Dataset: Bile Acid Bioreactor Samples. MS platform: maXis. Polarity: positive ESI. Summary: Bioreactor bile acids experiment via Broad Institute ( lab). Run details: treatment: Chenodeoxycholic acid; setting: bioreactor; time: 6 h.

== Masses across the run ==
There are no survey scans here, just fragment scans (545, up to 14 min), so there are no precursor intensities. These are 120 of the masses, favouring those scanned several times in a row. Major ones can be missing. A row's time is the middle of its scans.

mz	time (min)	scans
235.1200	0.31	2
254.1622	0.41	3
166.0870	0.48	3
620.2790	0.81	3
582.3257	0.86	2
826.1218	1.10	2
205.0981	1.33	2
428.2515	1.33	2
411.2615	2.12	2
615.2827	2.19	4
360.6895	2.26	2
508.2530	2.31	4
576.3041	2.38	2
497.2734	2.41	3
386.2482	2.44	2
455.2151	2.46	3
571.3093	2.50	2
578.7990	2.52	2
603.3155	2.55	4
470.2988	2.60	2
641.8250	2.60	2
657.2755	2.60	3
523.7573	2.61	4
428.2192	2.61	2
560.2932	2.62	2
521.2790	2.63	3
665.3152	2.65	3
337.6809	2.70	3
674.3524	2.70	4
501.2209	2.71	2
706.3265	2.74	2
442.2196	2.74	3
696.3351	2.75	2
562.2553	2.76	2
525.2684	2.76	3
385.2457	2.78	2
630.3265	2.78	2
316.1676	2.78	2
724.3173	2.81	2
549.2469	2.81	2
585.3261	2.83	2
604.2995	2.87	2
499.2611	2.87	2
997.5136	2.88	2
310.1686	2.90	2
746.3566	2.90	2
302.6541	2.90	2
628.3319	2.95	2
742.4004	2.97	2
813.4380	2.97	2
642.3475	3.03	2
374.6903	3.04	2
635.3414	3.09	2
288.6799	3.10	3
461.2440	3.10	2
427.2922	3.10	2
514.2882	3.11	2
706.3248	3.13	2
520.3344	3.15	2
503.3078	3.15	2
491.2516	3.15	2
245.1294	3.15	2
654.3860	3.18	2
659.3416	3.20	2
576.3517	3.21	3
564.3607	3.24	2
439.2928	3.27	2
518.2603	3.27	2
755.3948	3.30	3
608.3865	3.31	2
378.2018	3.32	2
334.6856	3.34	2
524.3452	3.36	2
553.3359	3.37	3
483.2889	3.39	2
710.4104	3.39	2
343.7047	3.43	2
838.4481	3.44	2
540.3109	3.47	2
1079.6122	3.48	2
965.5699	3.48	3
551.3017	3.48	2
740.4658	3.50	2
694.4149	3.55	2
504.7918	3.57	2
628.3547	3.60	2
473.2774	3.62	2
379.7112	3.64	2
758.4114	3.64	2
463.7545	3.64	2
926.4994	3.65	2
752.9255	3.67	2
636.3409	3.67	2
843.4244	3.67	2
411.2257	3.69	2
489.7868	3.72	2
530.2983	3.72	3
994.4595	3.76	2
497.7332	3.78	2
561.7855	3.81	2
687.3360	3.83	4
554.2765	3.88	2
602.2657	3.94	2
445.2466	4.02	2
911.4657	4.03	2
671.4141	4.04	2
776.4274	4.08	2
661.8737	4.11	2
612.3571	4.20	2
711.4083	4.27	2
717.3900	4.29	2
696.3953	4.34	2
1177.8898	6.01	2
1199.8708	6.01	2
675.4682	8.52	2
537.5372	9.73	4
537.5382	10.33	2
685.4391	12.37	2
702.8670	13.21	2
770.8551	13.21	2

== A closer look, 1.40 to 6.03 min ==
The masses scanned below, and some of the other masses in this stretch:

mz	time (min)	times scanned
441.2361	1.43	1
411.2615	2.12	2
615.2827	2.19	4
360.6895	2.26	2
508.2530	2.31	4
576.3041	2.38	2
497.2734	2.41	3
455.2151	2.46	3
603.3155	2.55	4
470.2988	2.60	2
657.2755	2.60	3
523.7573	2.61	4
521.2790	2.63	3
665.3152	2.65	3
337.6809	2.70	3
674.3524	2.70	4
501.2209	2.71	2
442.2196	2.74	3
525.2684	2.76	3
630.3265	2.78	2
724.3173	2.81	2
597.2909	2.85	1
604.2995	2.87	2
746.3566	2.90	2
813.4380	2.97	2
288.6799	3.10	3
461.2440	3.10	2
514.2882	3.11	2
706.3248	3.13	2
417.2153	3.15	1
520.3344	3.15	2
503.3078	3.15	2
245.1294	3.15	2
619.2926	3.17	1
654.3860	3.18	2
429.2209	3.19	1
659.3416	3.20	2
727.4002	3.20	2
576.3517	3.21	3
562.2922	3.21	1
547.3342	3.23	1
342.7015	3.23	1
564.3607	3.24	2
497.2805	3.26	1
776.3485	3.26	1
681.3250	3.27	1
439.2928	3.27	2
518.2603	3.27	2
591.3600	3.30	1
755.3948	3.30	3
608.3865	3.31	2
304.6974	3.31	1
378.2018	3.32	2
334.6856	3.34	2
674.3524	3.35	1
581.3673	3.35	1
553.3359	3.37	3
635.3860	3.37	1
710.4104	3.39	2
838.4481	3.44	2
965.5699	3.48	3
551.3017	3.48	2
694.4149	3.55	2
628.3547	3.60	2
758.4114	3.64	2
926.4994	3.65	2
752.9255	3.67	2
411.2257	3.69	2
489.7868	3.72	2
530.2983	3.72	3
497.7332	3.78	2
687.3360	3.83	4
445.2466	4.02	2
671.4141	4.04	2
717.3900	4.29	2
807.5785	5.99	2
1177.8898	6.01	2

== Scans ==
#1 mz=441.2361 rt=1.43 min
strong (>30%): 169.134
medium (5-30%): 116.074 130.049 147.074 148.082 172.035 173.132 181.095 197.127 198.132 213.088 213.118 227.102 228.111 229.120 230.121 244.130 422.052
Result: Likely formula C20H32N4O7 ([M+H]+, ion C20H33N4O7+).
Candidates for C20H32N4O7 [M+H]+, with the chance of each: CC(C)C(NC(=O)C1CCCN1)C(=O)NC(CCC(=O)O)C(=O)N1CCCC1C(=O)O (in silico), p=0.14; none of these, p=0.86
Peaks: 130.049 C5H8NO3+; 169.134 C9H17N2O+; 172.035 C5H6N3O4+; 173.132 C13H17+; 213.088 C9H13N2O4+; 213.118 C5H17N4O5+; 227.102 C10H15N2O4+; 244.130 C10H18N3O4+

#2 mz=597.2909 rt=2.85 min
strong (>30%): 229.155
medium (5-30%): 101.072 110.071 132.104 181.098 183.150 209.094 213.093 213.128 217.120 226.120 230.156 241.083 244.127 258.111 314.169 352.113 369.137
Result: Likely formula C26H40N6O10 ([M+H]+, ion C26H41N6O10+).
Peaks: 101.072 C4H9N2O+; 110.071 C5H8N3+; 181.098 C9H13N2O2+; 183.150 C10H19N2O+; 226.120 C10H16N3O3+; 229.155 C11H21N2O3+

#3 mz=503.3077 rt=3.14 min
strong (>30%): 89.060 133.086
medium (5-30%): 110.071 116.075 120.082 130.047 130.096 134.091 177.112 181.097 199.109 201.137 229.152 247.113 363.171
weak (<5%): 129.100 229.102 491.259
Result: [M+H]+ of C22H46O12, probably undecaethylene glycol, OCCOCCOCCOCCOCCOCCOCCOCCOCCOCCOCCO. Likely class: Organooxygen compounds.
Candidates for C22H46O12 [M+H]+, with the chance of each: undecaethylene glycol, OCCOCCOCCOCCOCCOCCOCCOCCOCCOCCOCCO, p=0.85; none of these, p=0.15
Peaks: 89.060 C4H9O2+ from *CCOCCO; 133.086 C6H13O3+ from *CCOCCOCCO; 177.112 C8H17O4+ from *CCOCCOCCOCCO; 229.102 C18H13+; 247.113 C18H15O+

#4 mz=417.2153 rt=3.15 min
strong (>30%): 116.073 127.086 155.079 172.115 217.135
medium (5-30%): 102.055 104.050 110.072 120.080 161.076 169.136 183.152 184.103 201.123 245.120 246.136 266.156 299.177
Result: Tentative composition C21H29N4O5+.
Candidates for C21H28N4O5 [M+H]+, with the chance of each: NC(Cc1ccccc1)C(=O)N1CCCC1C(=O)NCC(=O)N1CCCC1C(=O)O, p=0.32; NCC(=O)N1CCCC1C(=O)NC(Cc1ccccc1)C(=O)N1CCCC1C(=O)O (in silico), p=0.04; none of these, p=0.64
Peaks: 102.055 C4H8NO2+; 104.050 C7H6N+; 110.072 C5H8N3+; 120.080 C8H10N+; 127.086 C6H11N2O+; 201.123 C9H17N2O3+; 217.135 C13H17N2O+; 246.136 C11H20NO5+; 266.156 C18H20NO+; 299.177 C18H23N2O2+

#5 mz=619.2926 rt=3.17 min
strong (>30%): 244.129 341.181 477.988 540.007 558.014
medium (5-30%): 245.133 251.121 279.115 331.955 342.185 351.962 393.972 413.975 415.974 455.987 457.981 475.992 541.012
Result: Likely formula C29H42N6O7S ([M+H]+, ion C29H43N6O7S+). Much of the strong signal is not assigned to this ion.

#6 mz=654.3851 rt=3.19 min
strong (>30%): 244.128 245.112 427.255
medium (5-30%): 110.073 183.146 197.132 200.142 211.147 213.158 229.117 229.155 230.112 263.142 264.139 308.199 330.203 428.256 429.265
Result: Tentative composition C31H53N6O9+. The selected precursor is its M+1 isotope peak.

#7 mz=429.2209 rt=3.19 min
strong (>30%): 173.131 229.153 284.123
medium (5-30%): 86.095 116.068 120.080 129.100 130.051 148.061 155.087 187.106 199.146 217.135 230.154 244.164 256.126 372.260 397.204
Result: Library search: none. Formula: undetermined.

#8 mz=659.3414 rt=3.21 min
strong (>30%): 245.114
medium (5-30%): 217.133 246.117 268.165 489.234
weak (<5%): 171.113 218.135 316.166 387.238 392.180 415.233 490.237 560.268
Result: [M+H]+ of C32H46N6O9; probably CC(NC(=O)C(N)C(C)C)C(=O)N1CCCC1C(=O)NC(Cc1ccccc1)C(=O)N1CCCC1C(=O)NC(CCC(=O)O)C(=O)O or a near isomer. Likely class: Carboxylic acids and derivatives.
Peaks: 217.133 C13H17N2O+

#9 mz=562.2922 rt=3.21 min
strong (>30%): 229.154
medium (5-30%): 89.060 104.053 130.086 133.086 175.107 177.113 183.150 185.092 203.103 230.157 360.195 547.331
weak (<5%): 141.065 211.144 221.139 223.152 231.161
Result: Likely formula C24H43N5O8S ([M+H]+, ion C24H44N5O8S+).
Peaks: 89.060 C4H9O2+; 104.053 C4H10NS+; 130.086 C6H12NO2+; 133.086 C6H13O3+; 175.107 C7H15N2O3+; 183.150 C10H19N2O+; 185.092 C8H13N2O3+; 203.103 C8H15N2O4+; 211.144 C11H19N2O2+; 229.154 C11H21N2O3+

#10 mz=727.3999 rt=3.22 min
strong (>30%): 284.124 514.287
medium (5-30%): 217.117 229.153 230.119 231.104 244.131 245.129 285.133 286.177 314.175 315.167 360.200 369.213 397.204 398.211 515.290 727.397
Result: Tentative composition C32H55N8O11+.

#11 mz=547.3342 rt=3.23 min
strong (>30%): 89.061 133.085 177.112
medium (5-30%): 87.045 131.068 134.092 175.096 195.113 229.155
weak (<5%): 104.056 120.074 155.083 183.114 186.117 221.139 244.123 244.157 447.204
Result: [M+H]+ of C24H50O13, probably dodecaethylene glycol, OCCOCCOCCOCCOCCOCCOCCOCCOCCOCCOCCOCCO. Likely class: Organooxygen compounds.
Candidates for C24H50O13 [M+H]+, with the chance of each: dodecaethylene glycol, OCCOCCOCCOCCOCCOCCOCCOCCOCCOCCOCCOCCO, p=0.78; none of these, p=0.22
Peaks: 87.045 C4H7O2+; 89.061 C4H9O2+ from *CCOCCO; 133.085 C6H13O3+ from *CCOCCOCCO; 175.096 C8H15O4+; 177.112 C8H17O4+ from *CCOCCOCCOCCO; 221.139 C10H21O5+ from *CCOCCOCCOCCOCCO

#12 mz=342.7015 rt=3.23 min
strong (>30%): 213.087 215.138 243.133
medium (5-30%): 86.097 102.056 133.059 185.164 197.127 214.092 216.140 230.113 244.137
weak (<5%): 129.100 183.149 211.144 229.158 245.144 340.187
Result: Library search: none. Formula: undetermined. Low-mass fragments fit 102.056 C4H8NO2+, 86.097 C5H12N+.

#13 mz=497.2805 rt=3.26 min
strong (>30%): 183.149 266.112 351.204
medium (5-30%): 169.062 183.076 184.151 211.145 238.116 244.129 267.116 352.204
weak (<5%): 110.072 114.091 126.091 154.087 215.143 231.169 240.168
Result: Likely formula C23H37N5O7 ([M+H]+, ion C23H38N5O7+). Likely class: Polypeptides. The selected precursor is its M+1 isotope peak.

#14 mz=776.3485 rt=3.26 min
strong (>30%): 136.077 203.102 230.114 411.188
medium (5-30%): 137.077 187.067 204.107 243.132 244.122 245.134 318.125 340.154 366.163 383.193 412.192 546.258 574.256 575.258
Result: Likely formula C35H49N7O13 ([M+H]+, ion C35H50N7O13+). Likely class: Polypeptides. A better scan would help confirm this.
Peaks: 136.077 C8H10NO+; 244.122 C12H14N5O+

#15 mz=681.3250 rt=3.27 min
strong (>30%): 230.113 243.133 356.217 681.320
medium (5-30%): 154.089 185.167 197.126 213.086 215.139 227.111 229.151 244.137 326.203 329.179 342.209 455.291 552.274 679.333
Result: Appears at about the same time as scan 8, and the two masses fit one molecule, C32H46N6O9, as [M+H]+ there and [M+Na]+ here. [M+Na]+ of C32H46N6O9; probably CC(NC(=O)C(N)C(C)C)C(=O)N1CCCC1C(=O)NC(Cc1ccccc1)C(=O)N1CCCC1C(=O)NC(CCC(=O)O)C(=O)O or a near isomer. Likely class: Carboxylic acids and derivatives. Another ion of the same compound would help confirm this.
Peaks: 229.151 C9H22N2NaO3+; 681.320 precursor

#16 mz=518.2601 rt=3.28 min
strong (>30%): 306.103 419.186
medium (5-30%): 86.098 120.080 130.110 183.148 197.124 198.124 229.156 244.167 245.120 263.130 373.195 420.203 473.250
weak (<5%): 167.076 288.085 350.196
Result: Likely formula C23H37N5O7 ([M+Na]+, ion C23H37N5NaO7+). A better scan would help confirm this.
Peaks: 86.098 C5H12N+

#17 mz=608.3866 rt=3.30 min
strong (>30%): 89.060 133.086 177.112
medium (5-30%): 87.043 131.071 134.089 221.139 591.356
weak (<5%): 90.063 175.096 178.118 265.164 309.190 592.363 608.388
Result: C26H54O14, [M+NH4]+: HO-PEG13-OH or an isomer (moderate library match). C(O)COCCOCCOCCOCCOCCOCCOCCOCCOCCOCCOCCOCCO.
Peaks: 87.043 C4H7O2+; 89.060 C4H9O2+; 133.086 C6H13O3+; 177.112 C8H17O4+; 221.139 C10H21O5+; 265.164 C12H25O6+; 309.190 C14H29O7+; 608.388 precursor

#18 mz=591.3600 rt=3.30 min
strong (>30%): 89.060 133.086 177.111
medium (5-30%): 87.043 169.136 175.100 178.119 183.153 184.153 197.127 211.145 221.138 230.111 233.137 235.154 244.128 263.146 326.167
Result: Elutes with scan 17, and the two masses fit one molecule, C26H54O14, as [M+NH4]+ there and [M+H]+ here. The ion is then C26H55O14+.
Peaks: 87.043 C4H7O2+; 89.060 C4H9O2+; 133.086 C6H13O3+; 177.111 C8H17O4+; 221.138 C10H21O5+; 233.137 C11H21O5+; 235.154 C11H23O5+; 263.146 C19H19O+

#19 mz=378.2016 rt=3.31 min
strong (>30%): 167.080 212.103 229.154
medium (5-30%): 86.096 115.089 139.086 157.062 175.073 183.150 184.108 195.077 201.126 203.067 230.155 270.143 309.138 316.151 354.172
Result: Likely magnesium adduct ion: MgC18H30N2O5+.

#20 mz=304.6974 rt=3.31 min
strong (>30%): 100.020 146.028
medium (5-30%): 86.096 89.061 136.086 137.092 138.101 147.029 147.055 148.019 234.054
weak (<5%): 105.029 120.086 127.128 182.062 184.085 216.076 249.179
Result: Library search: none. Formula: undetermined. Low-mass fragments fit 89.061 C4H9O2+, 86.096 C5H12N+.

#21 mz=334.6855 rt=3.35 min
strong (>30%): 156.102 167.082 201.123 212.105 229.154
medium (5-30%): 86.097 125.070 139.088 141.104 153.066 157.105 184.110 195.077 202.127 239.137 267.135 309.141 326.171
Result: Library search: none. Formula: undetermined. Low-mass fragments fit 86.097 C5H12N+.

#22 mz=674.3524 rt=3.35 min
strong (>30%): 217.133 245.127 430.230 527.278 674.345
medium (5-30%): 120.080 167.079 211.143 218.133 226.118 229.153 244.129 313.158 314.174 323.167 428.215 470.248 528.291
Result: Tentatively CC(C)C(NC(=O)C(CO)NC(=O)C(CCC(N)=O)NC(=O)C1CCCN1C(=O)C1CCCN1C(=O)C(N)Cc1ccccc1)C(=O)O or a related isomer (C32H47N7O9, [M+H]+). Likely class: Polypeptides.
Peaks: 120.080 C8H10N+; 217.133 C13H17N2O+; 226.118 C10H16N3O3+; 229.153 C11H21N2O3+; 674.345 precursor

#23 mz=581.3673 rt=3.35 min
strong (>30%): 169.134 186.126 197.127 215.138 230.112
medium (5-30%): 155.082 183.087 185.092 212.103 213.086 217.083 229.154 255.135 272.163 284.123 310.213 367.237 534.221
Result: Tentatively CC(C)CC(NC(=O)C(NC(=O)C1CCCN1)C(C)C)C(=O)NCC(=O)N1CCCC1C(=O)NC(C(=O)O)C(C)C or a related isomer (C28H48N6O7, [M+H]+).
Candidates for C28H48N6O7 [M+H]+, with the chance of each: CC(C)CC(NC(=O)C(NC(=O)C1CCCN1)C(C)C)C(=O)NCC(=O)N1CCCC1C(=O)NC(C(=O)O)C(C)C, p=0.41; none of these, p=0.59
Peaks: 155.082 C7H11N2O2+; 169.134 C9H17N2O+; 185.092 C8H13N2O3+; 186.126 C13H16N+; 212.103 C9H14N3O3+; 229.154 C11H21N2O3+; 310.213 C16H28N3O3+; 367.237 C18H31N4O4+

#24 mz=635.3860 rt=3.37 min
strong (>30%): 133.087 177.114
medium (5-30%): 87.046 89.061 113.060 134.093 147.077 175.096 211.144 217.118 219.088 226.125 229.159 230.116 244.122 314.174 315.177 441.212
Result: [M+H]+ of C28H58O15, probably HO-PEG14-OH, OCCOCCOCCOCCOCCOCCOCCOCCOCCOCCOCCOCCOCCOCCO. Likely class: Organooxygen compounds.
Candidates for C28H58O15 [M+H]+, with the chance of each: HO-PEG14-OH, OCCOCCOCCOCCOCCOCCOCCOCCOCCOCCOCCOCCOCCOCCO, p=0.85; none of these, p=0.15
Peaks: 89.061 C4H9O2+ from *CCOCCO; 113.060 C6H9O2+; 133.087 C6H13O3+ from *CCOCCOCCO; 175.096 C8H15O4+; 177.114 C8H17O4+ from *CCOCCOCCOCCO; 219.088 C9H15O6+; 229.159 C16H21O+

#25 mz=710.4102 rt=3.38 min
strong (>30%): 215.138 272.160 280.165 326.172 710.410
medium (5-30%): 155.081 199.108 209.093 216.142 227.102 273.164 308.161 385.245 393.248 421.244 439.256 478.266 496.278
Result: Tentatively CC(C)CC(NC(=O)C(NC(=O)C1CCCN1C(=O)C(N)CCC(=O)O)C(C)C)C(=O)NCC(=O)N1CCCC1C(=O)NC(C(=O)O)C(C)C or a related isomer (C33H55N7O10, [M+H]+). Likely class: Polypeptides.
Peaks: 155.081 C7H11N2O2+; 199.108 C9H15N2O3+; 209.093 C10H13N2O3+; 215.138 C10H19N2O3+; 710.410 precursor

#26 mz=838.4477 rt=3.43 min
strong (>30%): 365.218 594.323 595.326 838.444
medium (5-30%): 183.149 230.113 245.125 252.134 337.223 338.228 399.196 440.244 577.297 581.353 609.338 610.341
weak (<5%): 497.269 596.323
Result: Tentatively CCC(C)C(NC(=O)C1CCCN1C(=O)CNC(=O)C1CCCN1C(=O)C(Cc1ccccc1)NC(=O)C1CCCN1)C(=O)N1CCCC1C(=O)NC(CC(N)=O)C(=O)O or a related isomer (C41H59N9O10, [M+H]+). Likely class: Peptidomimetics.
Peaks: 183.149 C10H19N2O+; 838.444 precursor

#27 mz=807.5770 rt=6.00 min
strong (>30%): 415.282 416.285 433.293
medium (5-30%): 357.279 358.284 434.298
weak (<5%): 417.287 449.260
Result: Ion formula C48H80NaO8+; adduct and structure open. Likely class: Steroids and steroid derivatives.

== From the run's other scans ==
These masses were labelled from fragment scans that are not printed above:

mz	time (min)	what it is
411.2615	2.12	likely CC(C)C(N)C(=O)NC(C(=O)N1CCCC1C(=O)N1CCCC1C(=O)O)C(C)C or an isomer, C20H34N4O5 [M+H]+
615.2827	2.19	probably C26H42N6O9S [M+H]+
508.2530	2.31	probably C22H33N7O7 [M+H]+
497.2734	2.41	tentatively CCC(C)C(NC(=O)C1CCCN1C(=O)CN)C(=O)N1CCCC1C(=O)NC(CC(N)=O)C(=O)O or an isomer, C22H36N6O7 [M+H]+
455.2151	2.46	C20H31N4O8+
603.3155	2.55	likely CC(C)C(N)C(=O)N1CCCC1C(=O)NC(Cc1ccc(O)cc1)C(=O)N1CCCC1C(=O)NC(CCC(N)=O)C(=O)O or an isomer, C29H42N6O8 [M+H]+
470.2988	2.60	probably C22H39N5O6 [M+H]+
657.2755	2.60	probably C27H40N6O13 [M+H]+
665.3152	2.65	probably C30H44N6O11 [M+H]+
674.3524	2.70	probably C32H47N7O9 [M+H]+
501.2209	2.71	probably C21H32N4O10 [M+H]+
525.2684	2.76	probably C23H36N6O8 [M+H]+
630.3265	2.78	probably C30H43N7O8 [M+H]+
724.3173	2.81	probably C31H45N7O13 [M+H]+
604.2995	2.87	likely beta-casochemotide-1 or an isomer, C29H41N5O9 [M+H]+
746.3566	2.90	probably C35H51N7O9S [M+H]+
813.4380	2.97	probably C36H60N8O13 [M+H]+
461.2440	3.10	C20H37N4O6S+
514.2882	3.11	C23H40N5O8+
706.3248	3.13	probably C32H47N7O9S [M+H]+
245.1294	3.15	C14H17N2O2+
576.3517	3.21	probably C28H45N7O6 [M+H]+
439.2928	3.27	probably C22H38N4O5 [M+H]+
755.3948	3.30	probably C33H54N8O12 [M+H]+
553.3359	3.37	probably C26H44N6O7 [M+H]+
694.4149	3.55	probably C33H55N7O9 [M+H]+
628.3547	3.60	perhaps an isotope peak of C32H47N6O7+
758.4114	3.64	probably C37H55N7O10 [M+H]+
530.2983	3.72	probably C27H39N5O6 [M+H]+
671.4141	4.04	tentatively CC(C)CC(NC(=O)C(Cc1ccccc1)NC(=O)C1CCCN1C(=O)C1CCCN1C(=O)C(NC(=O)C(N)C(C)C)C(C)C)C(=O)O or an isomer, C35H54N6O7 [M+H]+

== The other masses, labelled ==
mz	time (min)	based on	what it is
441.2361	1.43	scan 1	probably C20H32N4O7 [M+H]+
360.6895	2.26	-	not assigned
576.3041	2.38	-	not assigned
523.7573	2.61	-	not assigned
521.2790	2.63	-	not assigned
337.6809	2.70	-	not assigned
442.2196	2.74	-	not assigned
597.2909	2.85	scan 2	probably C26H40N6O10 [M+H]+
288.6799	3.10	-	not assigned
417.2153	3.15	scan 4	tentatively C21H29N4O5+
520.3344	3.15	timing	probably [M+NH4]+ of the molecule that gives 503.3078 (likely undecaethylene glycol), usually a lab contaminant
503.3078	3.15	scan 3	likely undecaethylene glycol, C22H46O12 [M+H]+, usually a lab contaminant
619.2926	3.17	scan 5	probably C29H42N6O7S [M+H]+ (the spectrum may be mixed)
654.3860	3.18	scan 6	perhaps an isotope peak of C31H53N6O9+
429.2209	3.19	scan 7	not assigned
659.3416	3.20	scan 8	likely CC(NC(=O)C(N)C(C)C)C(=O)N1CCCC1C(=O)NC(Cc1ccccc1)C(=O)N1CCCC1C(=O)NC(CCC(=O)O)C(=O)O or an isomer, C32H46N6O9 [M+H]+
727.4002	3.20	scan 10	tentatively C32H55N8O11+
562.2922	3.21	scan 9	probably C24H43N5O8S [M+H]+
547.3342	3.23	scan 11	likely dodecaethylene glycol, C24H50O13 [M+H]+, usually a lab contaminant
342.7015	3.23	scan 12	not assigned
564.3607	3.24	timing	probably [M+NH4]+ of the molecule that gives 547.3342 (likely dodecaethylene glycol), usually a lab contaminant
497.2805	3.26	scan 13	perhaps an isotope peak of C23H38N5O7+
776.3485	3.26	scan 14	probably C35H49N7O13 [M+H]+
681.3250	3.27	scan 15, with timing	probably [M+Na]+ of the molecule that gives 659.3416 (C32H46N6O9)
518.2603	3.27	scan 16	probably C23H37N5O7 [M+Na]+
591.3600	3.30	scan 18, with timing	probably [M+H]+ of the molecule that gives 608.3865 (tentatively HO-PEG13-OH or an isomer), usually a lab contaminant
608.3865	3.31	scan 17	tentatively HO-PEG13-OH or an isomer, C26H54O14 [M+NH4]+, usually a lab contaminant
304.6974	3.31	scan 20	not assigned
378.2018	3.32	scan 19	probably a magnesium adduct ion
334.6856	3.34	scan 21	not assigned
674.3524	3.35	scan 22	tentatively CC(C)C(NC(=O)C(CO)NC(=O)C(CCC(N)=O)NC(=O)C1CCCN1C(=O)C1CCCN1C(=O)C(N)Cc1ccccc1)C(=O)O or an isomer, C32H47N7O9 [M+H]+
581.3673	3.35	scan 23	tentatively CC(C)CC(NC(=O)C(NC(=O)C1CCCN1)C(C)C)C(=O)NCC(=O)N1CCCC1C(=O)NC(C(=O)O)C(C)C or an isomer, C28H48N6O7 [M+H]+
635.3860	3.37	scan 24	likely HO-PEG14-OH, C28H58O15 [M+H]+, usually a lab contaminant
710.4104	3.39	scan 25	tentatively CC(C)CC(NC(=O)C(NC(=O)C1CCCN1C(=O)C(N)CCC(=O)O)C(C)C)C(=O)NCC(=O)N1CCCC1C(=O)NC(C(=O)O)C(C)C or an isomer, C33H55N7O10 [M+H]+
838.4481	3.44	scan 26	tentatively CCC(C)C(NC(=O)C1CCCN1C(=O)CNC(=O)C1CCCN1C(=O)C(Cc1ccccc1)NC(=O)C1CCCN1)C(=O)N1CCCC1C(=O)NC(CC(N)=O)C(=O)O or an isomer, C41H59N9O10 [M+H]+
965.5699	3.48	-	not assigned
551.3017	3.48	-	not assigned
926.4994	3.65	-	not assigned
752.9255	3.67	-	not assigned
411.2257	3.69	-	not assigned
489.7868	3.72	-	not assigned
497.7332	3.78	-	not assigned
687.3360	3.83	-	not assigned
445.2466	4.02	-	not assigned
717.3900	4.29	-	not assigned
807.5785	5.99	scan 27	C48H80NaO8+
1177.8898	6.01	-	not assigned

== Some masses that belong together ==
- At 3.15 min, 2 masses probably come from one molecule, likely undecaethylene glycol (C22H46O12), usually a lab contaminant: 503.3078 [M+H]+ and 520.3344 [M+NH4]+.
- At 3.20 min, 2 masses probably come from one molecule, likely CC(NC(=O)C(N)C(C)C)C(=O)N1CCCC1C(=O)NC(Cc1ccccc1)C(=O)N1CCCC1C(=O)NC(CCC(=O)O)C(=O)O or an isomer (C32H46N6O9): 659.3416 [M+H]+ and 681.3250 [M+Na]+.
- At 3.23 min, 2 masses probably come from one molecule, likely dodecaethylene glycol (C24H50O13), usually a lab contaminant: 547.3342 [M+H]+ and 564.3607 [M+NH4]+.
- At 3.31 min, 2 masses probably come from one molecule, tentatively HO-PEG13-OH or an isomer (C26H54O14), usually a lab contaminant: 608.3865 [M+NH4]+ and 591.3600 [M+H]+.